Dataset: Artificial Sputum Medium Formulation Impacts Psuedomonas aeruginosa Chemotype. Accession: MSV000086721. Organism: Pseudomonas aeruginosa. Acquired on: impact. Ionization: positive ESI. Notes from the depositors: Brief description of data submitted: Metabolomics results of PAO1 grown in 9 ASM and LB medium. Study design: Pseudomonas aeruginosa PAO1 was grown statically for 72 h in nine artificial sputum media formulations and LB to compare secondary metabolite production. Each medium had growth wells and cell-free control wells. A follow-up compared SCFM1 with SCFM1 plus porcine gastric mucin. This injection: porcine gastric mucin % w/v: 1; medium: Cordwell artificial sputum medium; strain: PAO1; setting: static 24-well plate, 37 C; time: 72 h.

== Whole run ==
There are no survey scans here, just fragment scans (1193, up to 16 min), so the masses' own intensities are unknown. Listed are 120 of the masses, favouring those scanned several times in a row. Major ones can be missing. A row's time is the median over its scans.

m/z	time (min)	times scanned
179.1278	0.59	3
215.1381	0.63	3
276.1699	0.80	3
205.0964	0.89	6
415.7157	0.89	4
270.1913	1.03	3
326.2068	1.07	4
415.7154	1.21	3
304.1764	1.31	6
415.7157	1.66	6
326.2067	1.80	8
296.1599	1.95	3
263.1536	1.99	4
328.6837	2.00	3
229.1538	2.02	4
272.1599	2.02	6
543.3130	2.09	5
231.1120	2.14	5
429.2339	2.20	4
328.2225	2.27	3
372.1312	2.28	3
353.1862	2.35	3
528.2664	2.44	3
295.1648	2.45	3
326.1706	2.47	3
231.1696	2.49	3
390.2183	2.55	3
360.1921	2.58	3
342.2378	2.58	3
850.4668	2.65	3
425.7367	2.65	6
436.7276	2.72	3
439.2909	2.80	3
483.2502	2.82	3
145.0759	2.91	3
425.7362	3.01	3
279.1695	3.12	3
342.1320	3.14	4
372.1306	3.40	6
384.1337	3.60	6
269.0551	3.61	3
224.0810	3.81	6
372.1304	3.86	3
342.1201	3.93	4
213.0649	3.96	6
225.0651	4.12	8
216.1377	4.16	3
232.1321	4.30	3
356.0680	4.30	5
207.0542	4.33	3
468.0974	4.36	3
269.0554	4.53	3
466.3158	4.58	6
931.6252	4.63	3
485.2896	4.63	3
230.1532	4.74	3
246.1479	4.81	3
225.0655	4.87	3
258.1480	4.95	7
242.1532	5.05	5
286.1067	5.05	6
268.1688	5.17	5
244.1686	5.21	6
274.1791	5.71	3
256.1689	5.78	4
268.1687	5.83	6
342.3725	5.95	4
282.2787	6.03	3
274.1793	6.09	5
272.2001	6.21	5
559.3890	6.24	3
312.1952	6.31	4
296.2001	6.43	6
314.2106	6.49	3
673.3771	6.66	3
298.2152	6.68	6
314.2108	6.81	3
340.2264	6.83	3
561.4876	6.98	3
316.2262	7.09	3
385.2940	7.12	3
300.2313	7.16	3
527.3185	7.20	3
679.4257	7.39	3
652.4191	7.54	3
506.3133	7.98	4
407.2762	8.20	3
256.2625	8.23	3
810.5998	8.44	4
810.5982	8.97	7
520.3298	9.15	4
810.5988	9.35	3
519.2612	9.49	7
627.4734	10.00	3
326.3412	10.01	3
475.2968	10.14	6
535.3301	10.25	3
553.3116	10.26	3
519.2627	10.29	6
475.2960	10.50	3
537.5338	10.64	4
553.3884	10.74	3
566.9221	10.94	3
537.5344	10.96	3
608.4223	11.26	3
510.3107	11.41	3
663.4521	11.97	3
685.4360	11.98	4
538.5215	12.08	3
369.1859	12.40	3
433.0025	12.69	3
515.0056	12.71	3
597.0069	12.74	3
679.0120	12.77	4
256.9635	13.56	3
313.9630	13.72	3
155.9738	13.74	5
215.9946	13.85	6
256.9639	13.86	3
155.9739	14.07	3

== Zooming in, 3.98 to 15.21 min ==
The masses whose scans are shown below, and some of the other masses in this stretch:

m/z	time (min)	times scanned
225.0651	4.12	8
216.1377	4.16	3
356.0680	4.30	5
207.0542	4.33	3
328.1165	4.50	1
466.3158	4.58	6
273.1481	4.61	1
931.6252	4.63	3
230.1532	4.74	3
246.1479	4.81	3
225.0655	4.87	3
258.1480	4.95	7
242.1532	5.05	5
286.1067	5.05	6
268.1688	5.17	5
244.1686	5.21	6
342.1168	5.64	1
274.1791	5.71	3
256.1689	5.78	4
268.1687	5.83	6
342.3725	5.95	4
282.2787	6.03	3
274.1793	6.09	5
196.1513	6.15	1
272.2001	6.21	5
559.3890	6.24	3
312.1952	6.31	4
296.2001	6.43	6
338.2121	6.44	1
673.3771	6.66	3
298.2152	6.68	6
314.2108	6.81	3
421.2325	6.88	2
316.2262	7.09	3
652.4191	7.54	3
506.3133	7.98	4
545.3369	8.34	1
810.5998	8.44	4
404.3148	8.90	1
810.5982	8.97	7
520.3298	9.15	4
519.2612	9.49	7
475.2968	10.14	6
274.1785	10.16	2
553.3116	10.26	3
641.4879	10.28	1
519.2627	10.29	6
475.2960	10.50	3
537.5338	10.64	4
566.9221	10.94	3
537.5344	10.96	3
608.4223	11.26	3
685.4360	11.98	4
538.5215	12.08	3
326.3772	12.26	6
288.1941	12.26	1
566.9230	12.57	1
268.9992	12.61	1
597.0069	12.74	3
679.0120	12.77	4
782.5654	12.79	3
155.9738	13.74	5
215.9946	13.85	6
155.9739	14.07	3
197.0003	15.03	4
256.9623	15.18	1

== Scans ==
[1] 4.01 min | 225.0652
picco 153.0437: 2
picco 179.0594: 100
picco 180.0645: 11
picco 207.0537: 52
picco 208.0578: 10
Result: C13H8N2O2, seen as [M+H]+. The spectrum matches phenazine-1-carboxylic acid, O=C(O)c1cccc2nc3ccccc3nc12 (MSI level 2). Class: Organoheterocyclic compounds / Diazanaphthalenes.
Annotated peaks:
- 179.0594 C12H7N2+ loss of CH2O2
- 207.0537 C13H7N2O+ loss of H2O

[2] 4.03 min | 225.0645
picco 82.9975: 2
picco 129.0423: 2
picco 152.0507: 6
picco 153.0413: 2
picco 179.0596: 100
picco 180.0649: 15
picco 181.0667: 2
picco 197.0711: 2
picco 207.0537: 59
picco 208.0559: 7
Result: phenazine-1-carboxylic acid, C13H8N2O2, [M+H]+, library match (level 2). SMILES O=C(O)c1cccc2nc3ccccc3nc12. Belongs to Diazanaphthalenes.
Annotated peaks:
- 179.0596 C12H7N2+ loss of CH2O2
- 197.0711 C12H9N2O+ loss of CO
- 207.0537 C13H7N2O+ loss of H2O

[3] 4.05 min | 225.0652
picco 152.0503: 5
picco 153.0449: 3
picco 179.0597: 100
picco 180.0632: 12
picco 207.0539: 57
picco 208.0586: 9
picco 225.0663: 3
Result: Putatively phenazine-1-carboxylic acid (C13H8N2O2, [M+H]+): O=C(O)c1cccc2nc3ccccc3nc12. Class: Organoheterocyclic compounds / Diazanaphthalenes.
Annotated peaks:
- 179.0597 C12H7N2+ loss of CH2O2
- 207.0539 C13H7N2O+ loss of H2O
- 225.0663 C13H9N2O2+ precursor

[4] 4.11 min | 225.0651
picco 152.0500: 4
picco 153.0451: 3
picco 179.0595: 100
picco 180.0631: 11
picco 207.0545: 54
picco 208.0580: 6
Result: Neutral formula C13H8N2O2 ([M+H]+); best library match phenazine-1-carboxylic acid, SMILES n1c2ccccc2nc2c(C(=O)O)cccc12. Compound class: Diazanaphthalenes.
Annotated peaks:
- 179.0595 C12H7N2+ loss of CH2O2
- 207.0545 C13H7N2O+ loss of H2O

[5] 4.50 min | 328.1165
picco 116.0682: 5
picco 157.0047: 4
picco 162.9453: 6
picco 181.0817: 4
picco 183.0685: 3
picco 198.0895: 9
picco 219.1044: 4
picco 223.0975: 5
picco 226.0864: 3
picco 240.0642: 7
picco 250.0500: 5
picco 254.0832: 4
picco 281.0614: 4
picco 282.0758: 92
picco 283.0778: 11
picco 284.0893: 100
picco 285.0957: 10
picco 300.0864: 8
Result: Tentative composition C18H18NO5+.
Annotated peaks:
- 198.0895 C13H12NO+
- 240.0642 C14H10NO3+ loss of C4H8O2
- 250.0500 C15H8NO3+
- 282.0758 C16H12NO4+ loss of C2H6O
- 284.0893 C16H14NO4+ loss of C2H4O
- 300.0864 C16H14NO5+ loss of C2H4

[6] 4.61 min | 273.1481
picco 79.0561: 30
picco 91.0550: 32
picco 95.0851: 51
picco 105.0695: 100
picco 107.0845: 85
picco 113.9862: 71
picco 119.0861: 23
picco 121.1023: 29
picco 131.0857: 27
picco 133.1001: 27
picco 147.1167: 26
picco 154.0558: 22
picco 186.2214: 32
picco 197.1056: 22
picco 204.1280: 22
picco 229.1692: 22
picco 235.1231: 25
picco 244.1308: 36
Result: Tentative composition C17H21O3+.

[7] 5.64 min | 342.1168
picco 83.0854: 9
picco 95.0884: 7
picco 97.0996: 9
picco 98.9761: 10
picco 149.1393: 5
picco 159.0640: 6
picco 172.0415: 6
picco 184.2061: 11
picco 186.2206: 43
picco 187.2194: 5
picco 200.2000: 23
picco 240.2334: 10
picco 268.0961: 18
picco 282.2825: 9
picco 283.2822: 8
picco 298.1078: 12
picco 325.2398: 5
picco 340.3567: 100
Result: Fragments with one fitting formula: 149.1393 C5H17N4O+, 83.0854 C6H11+. Formula: undetermined. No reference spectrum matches.

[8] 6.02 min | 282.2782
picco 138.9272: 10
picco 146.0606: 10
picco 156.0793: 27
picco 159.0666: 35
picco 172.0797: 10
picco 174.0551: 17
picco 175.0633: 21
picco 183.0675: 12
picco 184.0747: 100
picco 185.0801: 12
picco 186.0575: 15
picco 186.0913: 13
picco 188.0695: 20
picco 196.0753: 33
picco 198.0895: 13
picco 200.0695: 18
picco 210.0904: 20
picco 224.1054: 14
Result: Formula: undetermined. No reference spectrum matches.

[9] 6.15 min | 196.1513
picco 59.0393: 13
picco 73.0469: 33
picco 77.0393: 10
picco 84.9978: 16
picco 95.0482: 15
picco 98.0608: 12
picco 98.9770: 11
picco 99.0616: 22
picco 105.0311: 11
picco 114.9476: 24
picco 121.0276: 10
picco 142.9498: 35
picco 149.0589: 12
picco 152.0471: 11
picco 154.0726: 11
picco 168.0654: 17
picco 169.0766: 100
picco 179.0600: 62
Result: Formula: undetermined. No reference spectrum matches.

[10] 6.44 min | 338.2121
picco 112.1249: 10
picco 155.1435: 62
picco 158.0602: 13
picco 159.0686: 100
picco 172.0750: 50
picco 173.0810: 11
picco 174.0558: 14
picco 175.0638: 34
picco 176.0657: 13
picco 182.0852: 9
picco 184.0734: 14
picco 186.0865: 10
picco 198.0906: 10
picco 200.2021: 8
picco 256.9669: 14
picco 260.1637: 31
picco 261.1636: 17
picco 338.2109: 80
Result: Fragments with one fitting formula: 155.1435 C10H19O+. Formula: undetermined. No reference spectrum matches.

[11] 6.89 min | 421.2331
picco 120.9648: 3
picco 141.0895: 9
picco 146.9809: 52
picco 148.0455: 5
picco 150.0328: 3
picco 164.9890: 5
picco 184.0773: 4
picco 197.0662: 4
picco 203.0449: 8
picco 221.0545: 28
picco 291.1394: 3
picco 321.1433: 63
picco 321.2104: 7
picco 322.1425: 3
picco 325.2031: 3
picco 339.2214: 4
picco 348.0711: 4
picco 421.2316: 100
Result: Tentatively Tri(butoxyethyl)phosphate, CCCCOCCOP(=O)(OCCOCCCC)OCCOCCCC (C18H39O7P, [M+Na]+). Likely class: Organic phosphoric acids and derivatives.
Chance of each structure for C18H39O7P [M+Na]+:
- Tri(butoxyethyl)phosphate, CCCCOCCOP(=O)(OCCOCCCC)OCCOCCCC: 0.60
- not listed: 0.40
Annotated peaks:
- 146.9809 C2H5NaO4P+
- 221.0545 C6H15NaO5P+
- 321.1433 C12H27NaO6P+
- 421.2316 C18H39NaO7P+ precursor

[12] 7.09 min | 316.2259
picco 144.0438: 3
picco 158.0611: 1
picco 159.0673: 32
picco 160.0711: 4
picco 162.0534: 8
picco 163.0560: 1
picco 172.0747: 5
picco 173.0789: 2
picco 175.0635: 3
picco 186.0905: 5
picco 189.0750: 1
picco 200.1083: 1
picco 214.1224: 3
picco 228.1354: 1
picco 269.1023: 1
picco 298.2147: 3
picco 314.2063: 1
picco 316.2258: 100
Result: C20H30NO2+; most likely C20H29NO2 as [M+H]+. No structure assigned. Likely class: Quinolines and derivatives. This scan alone may not settle the call.
Annotated peaks:
- 144.0438 C9H6NO+
- 159.0673 C10H9NO+•
- 172.0747 C11H10NO+
- 186.0905 C12H12NO+
- 214.1224 C14H16NO+
- 298.2147 C20H28NO+ loss of H2O
- 316.2258 C20H30NO2+ precursor

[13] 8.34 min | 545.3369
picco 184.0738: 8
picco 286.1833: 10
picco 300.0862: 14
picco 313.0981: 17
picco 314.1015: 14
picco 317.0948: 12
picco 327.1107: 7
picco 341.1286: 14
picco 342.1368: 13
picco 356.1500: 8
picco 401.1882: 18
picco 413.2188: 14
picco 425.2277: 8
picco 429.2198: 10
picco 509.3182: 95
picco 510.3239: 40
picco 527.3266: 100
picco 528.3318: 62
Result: Neutral losses: H2O to 527.3266, 2 H2O to 509.3182. Formula: undetermined. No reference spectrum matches.

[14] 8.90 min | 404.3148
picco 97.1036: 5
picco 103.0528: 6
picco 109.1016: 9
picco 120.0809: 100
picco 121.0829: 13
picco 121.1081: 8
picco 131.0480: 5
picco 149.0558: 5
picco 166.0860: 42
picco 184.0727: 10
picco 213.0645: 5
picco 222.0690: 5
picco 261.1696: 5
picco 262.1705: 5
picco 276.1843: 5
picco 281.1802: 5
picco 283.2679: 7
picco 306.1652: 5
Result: [M+H]+ of C25H41NO3; a weak lead is Phe-C16:0, CCCCCCCCCCCCCCCC(=O)NC(Cc1ccccc1)C(=O)O or something close to it. This scan alone may not settle the call.
Chance of each structure for C25H41NO3 [M+H]+:
- Phe-C16:0, CCCCCCCCCCCCCCCC(=O)NC(Cc1ccccc1)C(=O)O: 0.46
- not listed: 0.54
Annotated peaks:
- 109.1016 C8H13+
- 120.0809 C8H10N+
- 131.0480 C9H7O+
- 166.0860 C9H12NO2+

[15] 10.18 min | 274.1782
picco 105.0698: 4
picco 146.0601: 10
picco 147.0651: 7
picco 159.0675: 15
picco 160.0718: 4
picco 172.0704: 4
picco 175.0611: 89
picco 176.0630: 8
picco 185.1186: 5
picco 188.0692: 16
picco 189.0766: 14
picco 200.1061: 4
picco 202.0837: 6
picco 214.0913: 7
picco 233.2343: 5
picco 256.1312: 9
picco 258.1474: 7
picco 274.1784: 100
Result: Tentative composition C17H24NO2+. This scan alone may not settle the call.

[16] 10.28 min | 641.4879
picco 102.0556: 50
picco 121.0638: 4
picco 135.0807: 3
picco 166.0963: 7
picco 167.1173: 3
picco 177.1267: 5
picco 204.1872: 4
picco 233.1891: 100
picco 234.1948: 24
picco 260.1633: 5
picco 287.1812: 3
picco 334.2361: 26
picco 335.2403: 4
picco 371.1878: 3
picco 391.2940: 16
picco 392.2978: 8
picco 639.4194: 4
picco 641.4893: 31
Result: Fragments with one fitting formula: 166.0963 C8H12N3O+, 102.0556 C4H8NO2+. Formula: undetermined. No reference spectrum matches.

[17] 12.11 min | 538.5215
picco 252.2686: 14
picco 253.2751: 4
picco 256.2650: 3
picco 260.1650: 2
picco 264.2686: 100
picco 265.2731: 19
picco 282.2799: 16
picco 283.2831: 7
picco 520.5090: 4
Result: Likely the lipid Cer 34:1;O2 (C34H67NO3, [M+H]+).
Annotated peaks:
- 252.2686 C17H34N+
- 264.2686 C18H34N+
- 282.2799 C18H36NO+
- 520.5090 C34H66NO2+ loss of H2O

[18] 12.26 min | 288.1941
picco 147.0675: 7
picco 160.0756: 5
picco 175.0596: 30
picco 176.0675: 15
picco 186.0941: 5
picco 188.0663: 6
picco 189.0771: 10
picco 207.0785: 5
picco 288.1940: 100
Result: Tentative composition C18H26NO2+. This scan alone may not settle the call.

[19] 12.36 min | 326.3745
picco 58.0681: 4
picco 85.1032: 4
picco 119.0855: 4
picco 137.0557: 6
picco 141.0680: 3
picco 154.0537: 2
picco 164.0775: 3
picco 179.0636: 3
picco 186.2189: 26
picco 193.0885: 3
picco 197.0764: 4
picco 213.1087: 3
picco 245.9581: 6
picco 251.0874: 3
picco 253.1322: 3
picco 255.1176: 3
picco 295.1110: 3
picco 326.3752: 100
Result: The ion is C22H48N+. This scan alone may not settle the call.

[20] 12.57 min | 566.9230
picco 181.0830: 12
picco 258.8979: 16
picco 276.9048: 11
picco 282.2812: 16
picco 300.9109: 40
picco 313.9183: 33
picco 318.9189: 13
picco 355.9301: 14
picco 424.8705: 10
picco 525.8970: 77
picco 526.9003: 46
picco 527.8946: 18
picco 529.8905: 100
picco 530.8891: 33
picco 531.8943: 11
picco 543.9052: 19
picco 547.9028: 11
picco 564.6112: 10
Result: Likely inorganic or metal-containing ion.

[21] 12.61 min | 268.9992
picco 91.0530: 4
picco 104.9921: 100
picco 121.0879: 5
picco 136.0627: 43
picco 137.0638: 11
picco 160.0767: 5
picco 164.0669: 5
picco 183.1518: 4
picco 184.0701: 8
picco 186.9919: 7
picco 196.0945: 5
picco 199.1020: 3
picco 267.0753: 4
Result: Likely salt cluster ion: C6H9O6Na4+.

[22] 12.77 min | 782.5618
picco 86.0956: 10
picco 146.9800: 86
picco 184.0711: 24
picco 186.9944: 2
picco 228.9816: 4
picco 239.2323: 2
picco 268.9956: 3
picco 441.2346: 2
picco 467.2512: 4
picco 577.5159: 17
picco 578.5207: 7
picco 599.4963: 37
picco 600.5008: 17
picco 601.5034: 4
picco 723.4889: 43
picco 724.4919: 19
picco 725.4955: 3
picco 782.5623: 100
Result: The ion is C42H82NNaO8P+. Likely class: Glycerophospholipids.
Annotated peaks:
- 86.0956 C5H12N+
- 467.2512 C23H41NaO6P+
- 723.4889 C39H73NaO8P+ loss of C3H9N
- 782.5623 C42H82NNaO8P+ precursor

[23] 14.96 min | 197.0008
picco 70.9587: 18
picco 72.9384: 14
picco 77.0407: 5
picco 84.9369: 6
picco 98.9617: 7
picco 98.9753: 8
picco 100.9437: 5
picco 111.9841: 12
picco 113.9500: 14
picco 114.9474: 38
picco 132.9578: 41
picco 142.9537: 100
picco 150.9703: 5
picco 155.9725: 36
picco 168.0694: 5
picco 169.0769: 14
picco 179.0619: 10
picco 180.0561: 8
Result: Likely inorganic or metal-containing ion.

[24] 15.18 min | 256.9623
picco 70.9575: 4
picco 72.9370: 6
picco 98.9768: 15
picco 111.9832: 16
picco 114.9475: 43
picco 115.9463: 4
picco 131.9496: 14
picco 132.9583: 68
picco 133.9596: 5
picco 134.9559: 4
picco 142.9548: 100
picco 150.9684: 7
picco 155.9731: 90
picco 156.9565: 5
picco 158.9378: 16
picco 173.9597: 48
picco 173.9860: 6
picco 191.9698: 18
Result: Likely inorganic or metal-containing ion.

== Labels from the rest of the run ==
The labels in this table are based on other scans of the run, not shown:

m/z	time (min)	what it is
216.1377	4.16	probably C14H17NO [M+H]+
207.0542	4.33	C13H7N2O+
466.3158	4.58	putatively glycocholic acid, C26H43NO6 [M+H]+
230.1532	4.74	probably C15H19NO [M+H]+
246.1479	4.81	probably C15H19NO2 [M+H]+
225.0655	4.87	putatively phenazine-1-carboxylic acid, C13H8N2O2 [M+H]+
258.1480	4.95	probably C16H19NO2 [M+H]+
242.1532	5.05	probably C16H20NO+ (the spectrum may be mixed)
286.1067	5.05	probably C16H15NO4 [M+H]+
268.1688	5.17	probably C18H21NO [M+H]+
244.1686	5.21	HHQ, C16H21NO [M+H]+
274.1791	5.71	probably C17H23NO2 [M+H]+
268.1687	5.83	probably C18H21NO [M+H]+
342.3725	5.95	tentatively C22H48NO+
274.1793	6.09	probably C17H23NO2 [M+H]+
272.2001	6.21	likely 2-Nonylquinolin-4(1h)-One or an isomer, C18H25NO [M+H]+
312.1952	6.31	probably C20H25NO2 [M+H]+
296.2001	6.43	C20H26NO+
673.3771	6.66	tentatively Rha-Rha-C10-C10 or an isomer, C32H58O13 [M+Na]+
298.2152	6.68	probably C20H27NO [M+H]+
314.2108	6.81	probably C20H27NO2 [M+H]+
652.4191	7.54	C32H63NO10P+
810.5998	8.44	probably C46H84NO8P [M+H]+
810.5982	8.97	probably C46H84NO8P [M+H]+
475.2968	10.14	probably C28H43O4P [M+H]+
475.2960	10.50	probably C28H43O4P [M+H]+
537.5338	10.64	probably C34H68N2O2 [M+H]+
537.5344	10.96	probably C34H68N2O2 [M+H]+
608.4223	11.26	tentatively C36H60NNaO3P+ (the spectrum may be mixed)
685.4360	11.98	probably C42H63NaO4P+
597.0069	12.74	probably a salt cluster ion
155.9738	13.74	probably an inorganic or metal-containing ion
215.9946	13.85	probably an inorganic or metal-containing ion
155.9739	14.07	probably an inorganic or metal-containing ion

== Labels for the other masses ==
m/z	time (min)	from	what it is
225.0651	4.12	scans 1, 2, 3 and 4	putatively phenazine-1-carboxylic acid, C13H8N2O2 [M+H]+
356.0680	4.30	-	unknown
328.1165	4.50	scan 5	tentatively C18H18NO5+
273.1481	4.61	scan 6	tentatively C17H21O3+
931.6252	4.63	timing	probably [2M+H]+ of the molecule that gives 466.3158 (putatively glycocholic acid)
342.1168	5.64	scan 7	unknown
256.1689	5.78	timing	probably [M+H-H2O]+ of the molecule that gives 274.1791 (C17H23NO2)
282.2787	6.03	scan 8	unknown
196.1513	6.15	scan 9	unknown
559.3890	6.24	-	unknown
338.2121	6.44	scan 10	unknown
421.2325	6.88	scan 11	tentatively Tri(butoxyethyl)phosphate, C18H39O7P [M+Na]+, usually a lab contaminant
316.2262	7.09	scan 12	probably C20H29NO2 [M+H]+
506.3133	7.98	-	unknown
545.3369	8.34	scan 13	unknown
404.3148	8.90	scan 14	tentatively Phe-C16:0 or an isomer, C25H41NO3 [M+H]+
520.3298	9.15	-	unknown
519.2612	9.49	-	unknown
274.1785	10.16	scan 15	tentatively C17H24NO2+
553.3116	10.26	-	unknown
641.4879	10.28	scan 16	unknown
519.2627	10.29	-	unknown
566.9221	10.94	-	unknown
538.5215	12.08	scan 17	likely Cer 34:1;O2, C34H67NO3 [M+H]+
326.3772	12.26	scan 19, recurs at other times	probably C22H48N+ (perhaps background, or a peak's tail)
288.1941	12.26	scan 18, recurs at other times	tentatively C18H26NO2+ (perhaps background, or a peak's tail)
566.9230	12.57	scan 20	probably an inorganic or metal-containing ion
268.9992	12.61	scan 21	probably a salt cluster ion
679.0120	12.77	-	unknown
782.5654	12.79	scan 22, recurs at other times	C42H82NNaO8P+ (perhaps background, or a peak's tail)
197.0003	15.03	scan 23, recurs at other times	probably an inorganic or metal-containing ion (perhaps background, or a peak's tail)
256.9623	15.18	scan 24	probably an inorganic or metal-containing ion

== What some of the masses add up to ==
- At 4.58 min, 2 masses probably come from one molecule, putatively glycocholic acid (C26H43NO6): 466.3158 [M+H]+ and 931.6252 [2M+H]+.
- At 5.71 min, 2 masses probably come from one molecule, C17H23NO2: 274.1791 [M+H]+ and 256.1689 [M+H-H2O]+.